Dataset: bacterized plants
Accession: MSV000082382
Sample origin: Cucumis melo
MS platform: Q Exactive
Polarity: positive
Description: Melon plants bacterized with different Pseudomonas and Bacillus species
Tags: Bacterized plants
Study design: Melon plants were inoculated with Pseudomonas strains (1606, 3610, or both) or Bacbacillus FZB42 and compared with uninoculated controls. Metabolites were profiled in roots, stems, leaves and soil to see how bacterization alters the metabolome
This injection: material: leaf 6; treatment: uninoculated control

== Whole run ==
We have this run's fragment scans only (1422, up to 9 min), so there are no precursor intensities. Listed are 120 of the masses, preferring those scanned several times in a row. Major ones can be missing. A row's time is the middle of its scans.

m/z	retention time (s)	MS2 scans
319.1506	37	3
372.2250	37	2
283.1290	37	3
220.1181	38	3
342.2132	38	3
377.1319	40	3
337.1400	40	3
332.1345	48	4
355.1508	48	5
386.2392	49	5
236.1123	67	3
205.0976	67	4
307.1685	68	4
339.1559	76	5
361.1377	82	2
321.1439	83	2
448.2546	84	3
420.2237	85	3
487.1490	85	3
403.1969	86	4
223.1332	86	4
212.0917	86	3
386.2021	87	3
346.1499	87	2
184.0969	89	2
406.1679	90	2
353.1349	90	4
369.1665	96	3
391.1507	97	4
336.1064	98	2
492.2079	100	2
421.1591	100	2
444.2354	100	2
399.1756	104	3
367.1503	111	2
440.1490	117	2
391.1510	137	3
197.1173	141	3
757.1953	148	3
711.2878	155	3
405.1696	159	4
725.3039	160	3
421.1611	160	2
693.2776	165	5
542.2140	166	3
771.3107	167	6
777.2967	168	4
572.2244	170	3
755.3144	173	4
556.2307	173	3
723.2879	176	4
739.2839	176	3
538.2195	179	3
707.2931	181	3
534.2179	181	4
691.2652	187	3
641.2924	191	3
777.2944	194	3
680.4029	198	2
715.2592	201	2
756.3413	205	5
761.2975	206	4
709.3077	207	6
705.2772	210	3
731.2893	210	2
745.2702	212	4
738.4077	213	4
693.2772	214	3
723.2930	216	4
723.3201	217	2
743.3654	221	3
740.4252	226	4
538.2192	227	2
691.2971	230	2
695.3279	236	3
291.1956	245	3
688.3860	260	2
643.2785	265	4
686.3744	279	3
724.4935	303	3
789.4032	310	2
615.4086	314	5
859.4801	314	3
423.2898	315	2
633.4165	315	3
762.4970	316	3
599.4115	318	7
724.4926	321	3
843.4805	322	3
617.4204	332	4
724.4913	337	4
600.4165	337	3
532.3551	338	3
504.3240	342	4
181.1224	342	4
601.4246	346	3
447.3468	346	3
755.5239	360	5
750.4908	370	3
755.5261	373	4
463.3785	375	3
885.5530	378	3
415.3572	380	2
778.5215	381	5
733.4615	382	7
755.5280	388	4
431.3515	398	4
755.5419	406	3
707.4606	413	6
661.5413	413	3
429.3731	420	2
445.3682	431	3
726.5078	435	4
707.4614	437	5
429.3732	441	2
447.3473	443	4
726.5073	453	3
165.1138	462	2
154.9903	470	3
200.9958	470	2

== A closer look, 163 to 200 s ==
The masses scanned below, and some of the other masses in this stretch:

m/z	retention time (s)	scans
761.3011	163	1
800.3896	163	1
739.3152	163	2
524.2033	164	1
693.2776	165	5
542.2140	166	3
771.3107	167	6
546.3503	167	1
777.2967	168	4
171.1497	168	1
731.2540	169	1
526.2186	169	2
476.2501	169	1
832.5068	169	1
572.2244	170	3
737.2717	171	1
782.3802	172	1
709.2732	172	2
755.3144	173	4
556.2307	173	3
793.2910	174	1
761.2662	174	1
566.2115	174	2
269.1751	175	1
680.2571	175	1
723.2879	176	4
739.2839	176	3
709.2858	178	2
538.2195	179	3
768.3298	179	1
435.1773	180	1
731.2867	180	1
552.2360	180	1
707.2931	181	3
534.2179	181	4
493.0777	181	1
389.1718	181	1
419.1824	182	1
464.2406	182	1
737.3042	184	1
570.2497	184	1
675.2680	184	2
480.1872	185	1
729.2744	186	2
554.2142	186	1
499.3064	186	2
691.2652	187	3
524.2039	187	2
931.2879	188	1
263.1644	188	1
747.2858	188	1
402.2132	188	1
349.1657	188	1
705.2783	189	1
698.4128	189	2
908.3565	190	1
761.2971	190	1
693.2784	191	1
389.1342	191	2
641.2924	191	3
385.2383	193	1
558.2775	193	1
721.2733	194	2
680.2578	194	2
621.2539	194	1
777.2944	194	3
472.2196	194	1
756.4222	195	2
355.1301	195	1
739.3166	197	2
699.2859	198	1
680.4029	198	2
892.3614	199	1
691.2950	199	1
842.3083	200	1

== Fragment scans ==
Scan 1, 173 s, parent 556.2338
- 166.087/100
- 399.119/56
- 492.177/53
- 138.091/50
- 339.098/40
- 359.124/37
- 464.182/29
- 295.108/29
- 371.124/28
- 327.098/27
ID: Low-mass fragments fit 138.091 C8H12NO+.

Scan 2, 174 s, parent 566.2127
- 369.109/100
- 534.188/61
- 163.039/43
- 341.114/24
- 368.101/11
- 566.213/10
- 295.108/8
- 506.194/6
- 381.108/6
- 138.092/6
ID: Neutral losses: CH4O to 534.188. Low-mass fragments fit 138.092 C8H12NO+.

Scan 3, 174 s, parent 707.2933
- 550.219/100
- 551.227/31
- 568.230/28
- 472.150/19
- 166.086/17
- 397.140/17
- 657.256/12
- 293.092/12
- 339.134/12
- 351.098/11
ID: Ion C36H43N4O11+, likely [M+H]+ of C36H42N4O11; structure open.
Peak assignments:
166.086: C9H12NO2+
293.092: C17H13N2O3+
339.134: C19H19N2O4+
351.098: C19H15N2O5+
397.140: C21H21N2O6+
472.150: C26H22N3O6+
550.219: C29H32N3O8+
551.227: C31H35O9+
568.230: C29H34N3O9+
657.256: C35H37N4O9+

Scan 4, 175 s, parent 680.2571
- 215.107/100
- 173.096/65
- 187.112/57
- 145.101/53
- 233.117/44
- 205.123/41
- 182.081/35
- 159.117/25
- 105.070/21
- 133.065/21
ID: Low-mass fragments fit 159.117 C12H15+, 145.101 C11H13+, 105.070 C8H9+. Tentative formulas, best first: C32H42NO15+, score 0.25.

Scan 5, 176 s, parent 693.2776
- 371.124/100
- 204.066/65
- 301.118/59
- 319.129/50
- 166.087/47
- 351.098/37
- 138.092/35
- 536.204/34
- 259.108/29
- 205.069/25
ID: Ion C35H41N4O11+, likely [M+H]+ of C35H40N4O11; structure open.
Peak assignments:
138.092: C8H12NO+
166.087: C9H12NO2+
204.066: C11H10NO3+
259.108: C14H15N2O3+
301.118: C16H17N2O4+
319.129: C16H19N2O5+
351.098: C19H15N2O5+
371.124: C19H19N2O6+
536.204: C28H30N3O8+

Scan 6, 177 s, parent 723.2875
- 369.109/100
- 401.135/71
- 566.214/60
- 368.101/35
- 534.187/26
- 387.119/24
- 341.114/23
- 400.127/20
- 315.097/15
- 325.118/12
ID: Unassigned.

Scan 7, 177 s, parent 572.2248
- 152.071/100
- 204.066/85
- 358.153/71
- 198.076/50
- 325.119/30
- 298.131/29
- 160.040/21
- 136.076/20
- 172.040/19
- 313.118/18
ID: Low-mass fragments fit 152.071 C8H10NO2+, 136.076 C8H10NO+. Tentative formulas, best first: C28H34N3O10+, score 0.17.

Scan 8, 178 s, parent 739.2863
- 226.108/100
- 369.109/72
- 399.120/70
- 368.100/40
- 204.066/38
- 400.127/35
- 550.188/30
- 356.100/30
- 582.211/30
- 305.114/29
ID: Not annotated.

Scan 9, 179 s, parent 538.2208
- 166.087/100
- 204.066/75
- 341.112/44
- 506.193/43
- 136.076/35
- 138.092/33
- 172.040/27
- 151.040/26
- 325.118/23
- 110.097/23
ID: Ion C28H32N3O8+, likely [M+H]+ of C28H31N3O8; structure open.
Peak assignments:
110.097: C7H12N+
136.076: C8H10NO+
138.092: C8H12NO+
151.040: C8H7O3+
166.087: C9H12NO2+
172.040: C10H6NO2+
204.066: C11H10NO3+
325.118: C18H17N2O4+
341.112: C18H17N2O5+
506.193: C27H28N3O7+ (CH4O lost)

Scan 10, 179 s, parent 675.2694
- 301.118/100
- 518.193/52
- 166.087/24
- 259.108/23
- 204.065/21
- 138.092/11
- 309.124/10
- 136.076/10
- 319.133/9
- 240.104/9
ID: Low-mass fragments fit 138.092 C8H12NO+, 136.076 C8H10NO+.

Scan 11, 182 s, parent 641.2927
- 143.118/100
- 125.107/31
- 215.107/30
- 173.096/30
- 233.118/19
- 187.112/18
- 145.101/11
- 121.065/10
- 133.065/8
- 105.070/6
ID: Low-mass fragments fit 145.101 C11H13+, 143.118 C7H15N2O+, 125.107 C7H13N2+, 121.065 C8H9O+, 105.070 C8H9+. Tentative formulas, best first: C30H45N2O13+, score 0.47.

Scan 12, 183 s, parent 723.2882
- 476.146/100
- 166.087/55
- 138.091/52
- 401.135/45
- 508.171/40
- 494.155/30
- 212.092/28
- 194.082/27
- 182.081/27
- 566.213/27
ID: Low-mass fragments fit 166.087 C9H12NO2+, 138.091 C8H12NO+.

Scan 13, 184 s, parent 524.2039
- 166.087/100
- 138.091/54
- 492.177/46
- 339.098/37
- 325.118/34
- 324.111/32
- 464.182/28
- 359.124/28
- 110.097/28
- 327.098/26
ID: Ion C27H30N3O8+, likely [M+H]+ of C27H29N3O8; structure open.
Peak assignments:
110.097: C7H12N+
138.091: C8H12NO+
166.087: C9H12NO2+
324.111: C18H16N2O4+•
325.118: C18H17N2O4+
327.098: C17H15N2O5+
339.098: C18H15N2O5+
359.124: C18H19N2O6+
464.182: C25H26N3O6+ (C2H4O2 lost)
492.177: C26H26N3O7+ (CH4O lost)

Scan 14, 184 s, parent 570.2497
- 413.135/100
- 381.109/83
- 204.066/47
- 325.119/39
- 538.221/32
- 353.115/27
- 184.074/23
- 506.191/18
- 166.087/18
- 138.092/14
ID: Low-mass fragments fit 138.092 C8H12NO+.

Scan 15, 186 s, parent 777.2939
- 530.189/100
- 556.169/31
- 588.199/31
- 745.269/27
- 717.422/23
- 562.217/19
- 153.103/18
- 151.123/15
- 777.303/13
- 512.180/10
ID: Neutral losses: CH4O to 745.269. Low-mass fragments fit 153.103 C8H13N2O+, 151.123 C9H15N2+.

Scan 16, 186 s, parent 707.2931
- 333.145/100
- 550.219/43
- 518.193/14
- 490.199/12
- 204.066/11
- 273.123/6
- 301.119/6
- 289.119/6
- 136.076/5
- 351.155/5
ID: Ion C36H43N4O11+, likely [M+H]+ of C36H42N4O11; structure open. This scan alone may not settle the call.
Peak assignments:
136.076: C8H10NO+
204.066: C11H10NO3+
273.123: C15H17N2O3+
289.119: C15H17N2O4+
301.119: C16H17N2O4+
333.145: C17H21N2O5+
351.155: C17H23N2O6+
490.199: C27H28N3O6+
518.193: C28H28N3O7+
550.219: C29H32N3O8+

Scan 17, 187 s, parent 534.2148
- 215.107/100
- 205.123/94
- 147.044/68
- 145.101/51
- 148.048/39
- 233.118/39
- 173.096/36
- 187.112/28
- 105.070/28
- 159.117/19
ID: Low-mass fragments fit 159.117 C12H15+, 145.101 C11H13+, 105.070 C8H9+.

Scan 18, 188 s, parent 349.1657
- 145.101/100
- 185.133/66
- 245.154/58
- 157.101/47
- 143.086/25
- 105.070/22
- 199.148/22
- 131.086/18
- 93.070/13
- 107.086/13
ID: Best ion formula, uncertain: C19H25O6+.
Peak assignments:
93.070: C7H9+
105.070: C8H9+
107.086: C8H11+
131.086: C10H11+
143.086: C11H11+
145.101: C11H13+
157.101: C12H13+
185.133: C14H17+
199.148: C15H19+
245.154: C16H21O2+

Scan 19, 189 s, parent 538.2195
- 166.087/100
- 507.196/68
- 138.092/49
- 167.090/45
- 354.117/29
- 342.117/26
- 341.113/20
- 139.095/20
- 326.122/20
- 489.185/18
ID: Ion C28H32N3O8+, likely [M+H]+ of C28H31N3O8; structure open. This scan alone may not settle the call.
Peak assignments:
138.092: C8H12NO+
166.087: C9H12NO2+
341.113: C18H17N2O5+
342.117: C15H20NO8+

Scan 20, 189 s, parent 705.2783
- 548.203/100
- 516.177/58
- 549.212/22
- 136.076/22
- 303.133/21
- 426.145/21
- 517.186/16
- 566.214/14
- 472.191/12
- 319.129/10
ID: Low-mass fragments fit 136.076 C8H10NO+.

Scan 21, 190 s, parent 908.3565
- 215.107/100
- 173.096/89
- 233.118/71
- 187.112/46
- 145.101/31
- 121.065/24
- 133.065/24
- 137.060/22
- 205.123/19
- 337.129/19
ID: Low-mass fragments fit 145.101 C11H13+, 121.065 C8H9O+.

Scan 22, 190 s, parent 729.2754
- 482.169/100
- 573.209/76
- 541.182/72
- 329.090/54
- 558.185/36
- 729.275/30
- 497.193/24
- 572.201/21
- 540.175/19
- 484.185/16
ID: Ion C36H42N4NaO11+, likely [M+Na]+ of C36H42N4O11; structure open. Another ion of the same compound would help confirm this.
Peak assignments:
329.090: C18H14N2NaO3+
482.169: C26H25N3NaO5+
729.275: precursor

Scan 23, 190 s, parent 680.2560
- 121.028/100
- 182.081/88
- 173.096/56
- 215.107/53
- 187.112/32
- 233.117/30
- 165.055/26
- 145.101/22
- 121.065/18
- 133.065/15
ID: Tentative formulas, best first: C32H42NO15+, score 0.75. If right, neutral C32H38O15, [M+NH4]+. If C32H42NO15+: assigned ions: 233.117 C14H17O3+, 215.107 C14H15O2+, 187.112 C13H15O+, 182.081 C9H12NO3+, 173.096 C12H13O+, 165.055 C9H9O3+, 145.101 C11H13+, 133.065 C9H9O+, 121.065 C8H9O+, 121.028 C7H5O2+.

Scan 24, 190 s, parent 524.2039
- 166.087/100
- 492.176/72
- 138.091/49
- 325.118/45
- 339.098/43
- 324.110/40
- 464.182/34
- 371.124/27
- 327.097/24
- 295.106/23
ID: Ion C27H30N3O8+, likely [M+H]+ of C27H29N3O8; structure open.
Peak assignments:
138.091: C8H12NO+
166.087: C9H12NO2+
295.106: C14H17NO6+•
324.110: C18H16N2O4+•
325.118: C18H17N2O4+
327.097: C17H15N2O5+
339.098: C18H15N2O5+
371.124: C19H19N2O6+
464.182: C25H26N3O6+ (C2H4O2 lost)
492.176: C26H26N3O7+ (CH4O lost)

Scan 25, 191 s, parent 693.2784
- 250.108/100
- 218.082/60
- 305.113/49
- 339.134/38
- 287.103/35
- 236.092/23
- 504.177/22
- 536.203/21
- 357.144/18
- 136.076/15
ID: Best ion formula, uncertain: C35H41N4O11+. Another ion of the same compound would help confirm this.
Peak assignments:
136.076: C8H10NO+
218.082: C12H12NO3+
236.092: C12H14NO4+
250.108: C13H16NO4+
287.103: C15H15N2O4+
305.113: C15H17N2O5+
339.134: C19H19N2O4+
357.144: C19H21N2O5+
504.177: C27H26N3O7+
536.203: C28H30N3O8+

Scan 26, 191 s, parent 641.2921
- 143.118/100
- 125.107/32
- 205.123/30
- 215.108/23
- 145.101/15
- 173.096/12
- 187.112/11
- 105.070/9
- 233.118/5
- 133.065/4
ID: Low-mass fragments fit 145.101 C11H13+, 143.118 C7H15N2O+, 125.107 C7H13N2+, 105.070 C8H9+. Tentative formulas, best first: C30H45N2O13+, score 0.39.

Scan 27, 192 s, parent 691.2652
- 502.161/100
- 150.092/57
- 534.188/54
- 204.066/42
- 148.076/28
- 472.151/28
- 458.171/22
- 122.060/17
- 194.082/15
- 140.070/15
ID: Low-mass fragments fit 150.092 C9H12NO+, 122.060 C7H8NO+.

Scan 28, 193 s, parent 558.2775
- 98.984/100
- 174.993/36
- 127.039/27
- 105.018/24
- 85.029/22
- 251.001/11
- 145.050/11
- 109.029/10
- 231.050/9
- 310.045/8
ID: Composition C23H44NO14+; not identified further. This scan alone may not settle the call. Some main peaks are unassigned, so the spectrum may be mixed.

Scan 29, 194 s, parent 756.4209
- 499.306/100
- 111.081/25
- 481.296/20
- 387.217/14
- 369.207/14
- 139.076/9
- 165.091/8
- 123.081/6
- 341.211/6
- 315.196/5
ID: Ion C38H62NO14+, likely [M+NH4]+ of C38H58O14; structure open. Likely class: Steroids and steroid derivatives.
Peak assignments:
111.081: C7H11O+
123.081: C8H11O+
139.076: C8H11O2+
165.091: C10H13O2+
315.196: C20H27O3+
341.211: C22H29O3+
369.207: C23H29O4+
387.217: C23H31O5+
499.306: C30H43O6+
Ranked candidates for C38H58O14 [M+NH4]+:
CC(=O)OC(C)(C)C=CC(=O)C(C)(O)C1C(O)CC2(C)C3C(O)C=C4C(CC(OC5OC(CO)C(O)C(O)C5O)C(O)C4(C)C)C3(C)C(=O)CC12C (in silico): 0.10
none of these: 0.90

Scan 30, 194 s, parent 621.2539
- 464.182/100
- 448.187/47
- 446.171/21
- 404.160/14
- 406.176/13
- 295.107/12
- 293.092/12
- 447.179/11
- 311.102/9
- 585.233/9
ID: No confident match or formula.

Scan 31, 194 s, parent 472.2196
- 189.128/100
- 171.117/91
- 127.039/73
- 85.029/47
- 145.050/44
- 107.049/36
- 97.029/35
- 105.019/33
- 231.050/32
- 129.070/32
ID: Best ion formula, uncertain: C22H34NO10+.
Peak assignments:
85.029: C4H5O2+
97.029: C5H5O2+
105.019: C3H5O4+
107.049: C7H7O+
127.039: C6H7O3+
129.070: C10H9+
145.050: C6H9O4+
171.117: C13H15+
189.128: C13H17O+
231.050: C9H11O7+

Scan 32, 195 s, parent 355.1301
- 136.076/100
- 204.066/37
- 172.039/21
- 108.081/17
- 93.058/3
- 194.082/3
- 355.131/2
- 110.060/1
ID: Low-mass fragments fit 136.076 C8H10NO+, 108.081 C7H10N+. Tentative formulas, best first: C19H19N2O5+, score 0.43.

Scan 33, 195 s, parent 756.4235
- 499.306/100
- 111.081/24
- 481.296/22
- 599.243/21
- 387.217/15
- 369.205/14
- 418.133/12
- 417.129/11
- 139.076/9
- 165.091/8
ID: Low-mass fragments fit 111.081 C7H11O+.

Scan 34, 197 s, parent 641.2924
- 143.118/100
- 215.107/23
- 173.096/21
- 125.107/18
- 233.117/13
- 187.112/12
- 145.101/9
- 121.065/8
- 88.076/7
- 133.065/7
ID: Low-mass fragments fit 145.101 C11H13+, 143.118 C7H15N2O+, 125.107 C7H13N2+, 121.065 C8H9O+, 88.076 C4H10NO+. Tentative formulas, best first: C30H45N2O13+, score 0.41.

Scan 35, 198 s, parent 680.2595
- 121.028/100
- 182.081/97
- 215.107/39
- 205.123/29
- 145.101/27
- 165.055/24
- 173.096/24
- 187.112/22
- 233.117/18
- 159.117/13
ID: Low-mass fragments fit 159.117 C12H15+, 145.101 C11H13+.

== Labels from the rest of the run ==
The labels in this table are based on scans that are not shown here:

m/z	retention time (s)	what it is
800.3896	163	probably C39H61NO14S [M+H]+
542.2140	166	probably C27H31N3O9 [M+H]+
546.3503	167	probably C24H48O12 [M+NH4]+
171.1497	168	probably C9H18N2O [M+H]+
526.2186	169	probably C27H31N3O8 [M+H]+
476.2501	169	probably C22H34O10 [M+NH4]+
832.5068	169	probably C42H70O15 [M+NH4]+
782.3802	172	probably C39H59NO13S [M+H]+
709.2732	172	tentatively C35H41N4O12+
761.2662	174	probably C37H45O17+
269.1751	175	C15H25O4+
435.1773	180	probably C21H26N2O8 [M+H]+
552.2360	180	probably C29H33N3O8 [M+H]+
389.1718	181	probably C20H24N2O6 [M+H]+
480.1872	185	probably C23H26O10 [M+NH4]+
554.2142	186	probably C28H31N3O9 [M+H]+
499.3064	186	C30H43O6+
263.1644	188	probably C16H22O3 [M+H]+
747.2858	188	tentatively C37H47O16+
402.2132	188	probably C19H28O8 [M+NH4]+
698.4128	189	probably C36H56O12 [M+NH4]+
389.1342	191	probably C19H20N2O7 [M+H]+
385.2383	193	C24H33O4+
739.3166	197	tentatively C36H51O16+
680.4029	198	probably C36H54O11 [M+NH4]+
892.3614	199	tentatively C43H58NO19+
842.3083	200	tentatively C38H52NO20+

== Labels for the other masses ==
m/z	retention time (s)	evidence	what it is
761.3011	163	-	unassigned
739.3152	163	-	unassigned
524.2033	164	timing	probably [M+H-H2O]+ of the molecule that gives 542.2140 (C27H31N3O9)
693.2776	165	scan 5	probably C35H40N4O11 [M+H]+
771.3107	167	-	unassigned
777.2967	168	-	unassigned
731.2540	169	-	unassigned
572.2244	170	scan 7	unassigned
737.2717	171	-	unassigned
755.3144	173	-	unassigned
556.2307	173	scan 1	unassigned
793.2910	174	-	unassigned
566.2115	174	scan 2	unassigned
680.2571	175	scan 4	unassigned
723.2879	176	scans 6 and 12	unassigned
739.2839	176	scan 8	unassigned
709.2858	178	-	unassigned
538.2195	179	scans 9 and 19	probably C28H31N3O8 [M+H]+
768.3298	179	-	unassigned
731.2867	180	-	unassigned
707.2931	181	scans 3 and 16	probably C36H42N4O11 [M+H]+
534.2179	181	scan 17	unassigned
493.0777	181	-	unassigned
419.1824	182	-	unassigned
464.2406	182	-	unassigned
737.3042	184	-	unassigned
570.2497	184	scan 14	unassigned
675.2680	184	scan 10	unassigned
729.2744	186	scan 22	probably C36H42N4O11 [M+Na]+
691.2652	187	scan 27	unassigned
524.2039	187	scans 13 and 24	probably C27H29N3O8 [M+H]+
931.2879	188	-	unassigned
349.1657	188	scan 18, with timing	probably [M+H-2H2O]+ of the molecule that gives 402.2132 (C19H28O8)
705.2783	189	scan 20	unassigned
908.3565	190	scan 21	unassigned
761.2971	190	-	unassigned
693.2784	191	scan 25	tentatively C35H41N4O11+
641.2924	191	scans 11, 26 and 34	unassigned
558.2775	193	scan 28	probably C23H44NO14+ (the spectrum may be mixed)
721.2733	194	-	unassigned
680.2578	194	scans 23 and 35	unassigned
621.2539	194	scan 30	unassigned
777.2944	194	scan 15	unassigned
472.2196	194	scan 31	tentatively C22H34NO10+
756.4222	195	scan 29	probably C38H58O14 [M+NH4]+
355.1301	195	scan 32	unassigned
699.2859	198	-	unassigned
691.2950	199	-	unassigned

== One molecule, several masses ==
- At 166 s, 2 masses probably come from one molecule, C27H31N3O9: 542.2140 [M+H]+ and 524.2033 [M+H-H2O]+.
- At 188 s, 2 masses probably come from one molecule, C19H28O8: 402.2132 [M+NH4]+ and 349.1657 [M+H-2H2O]+.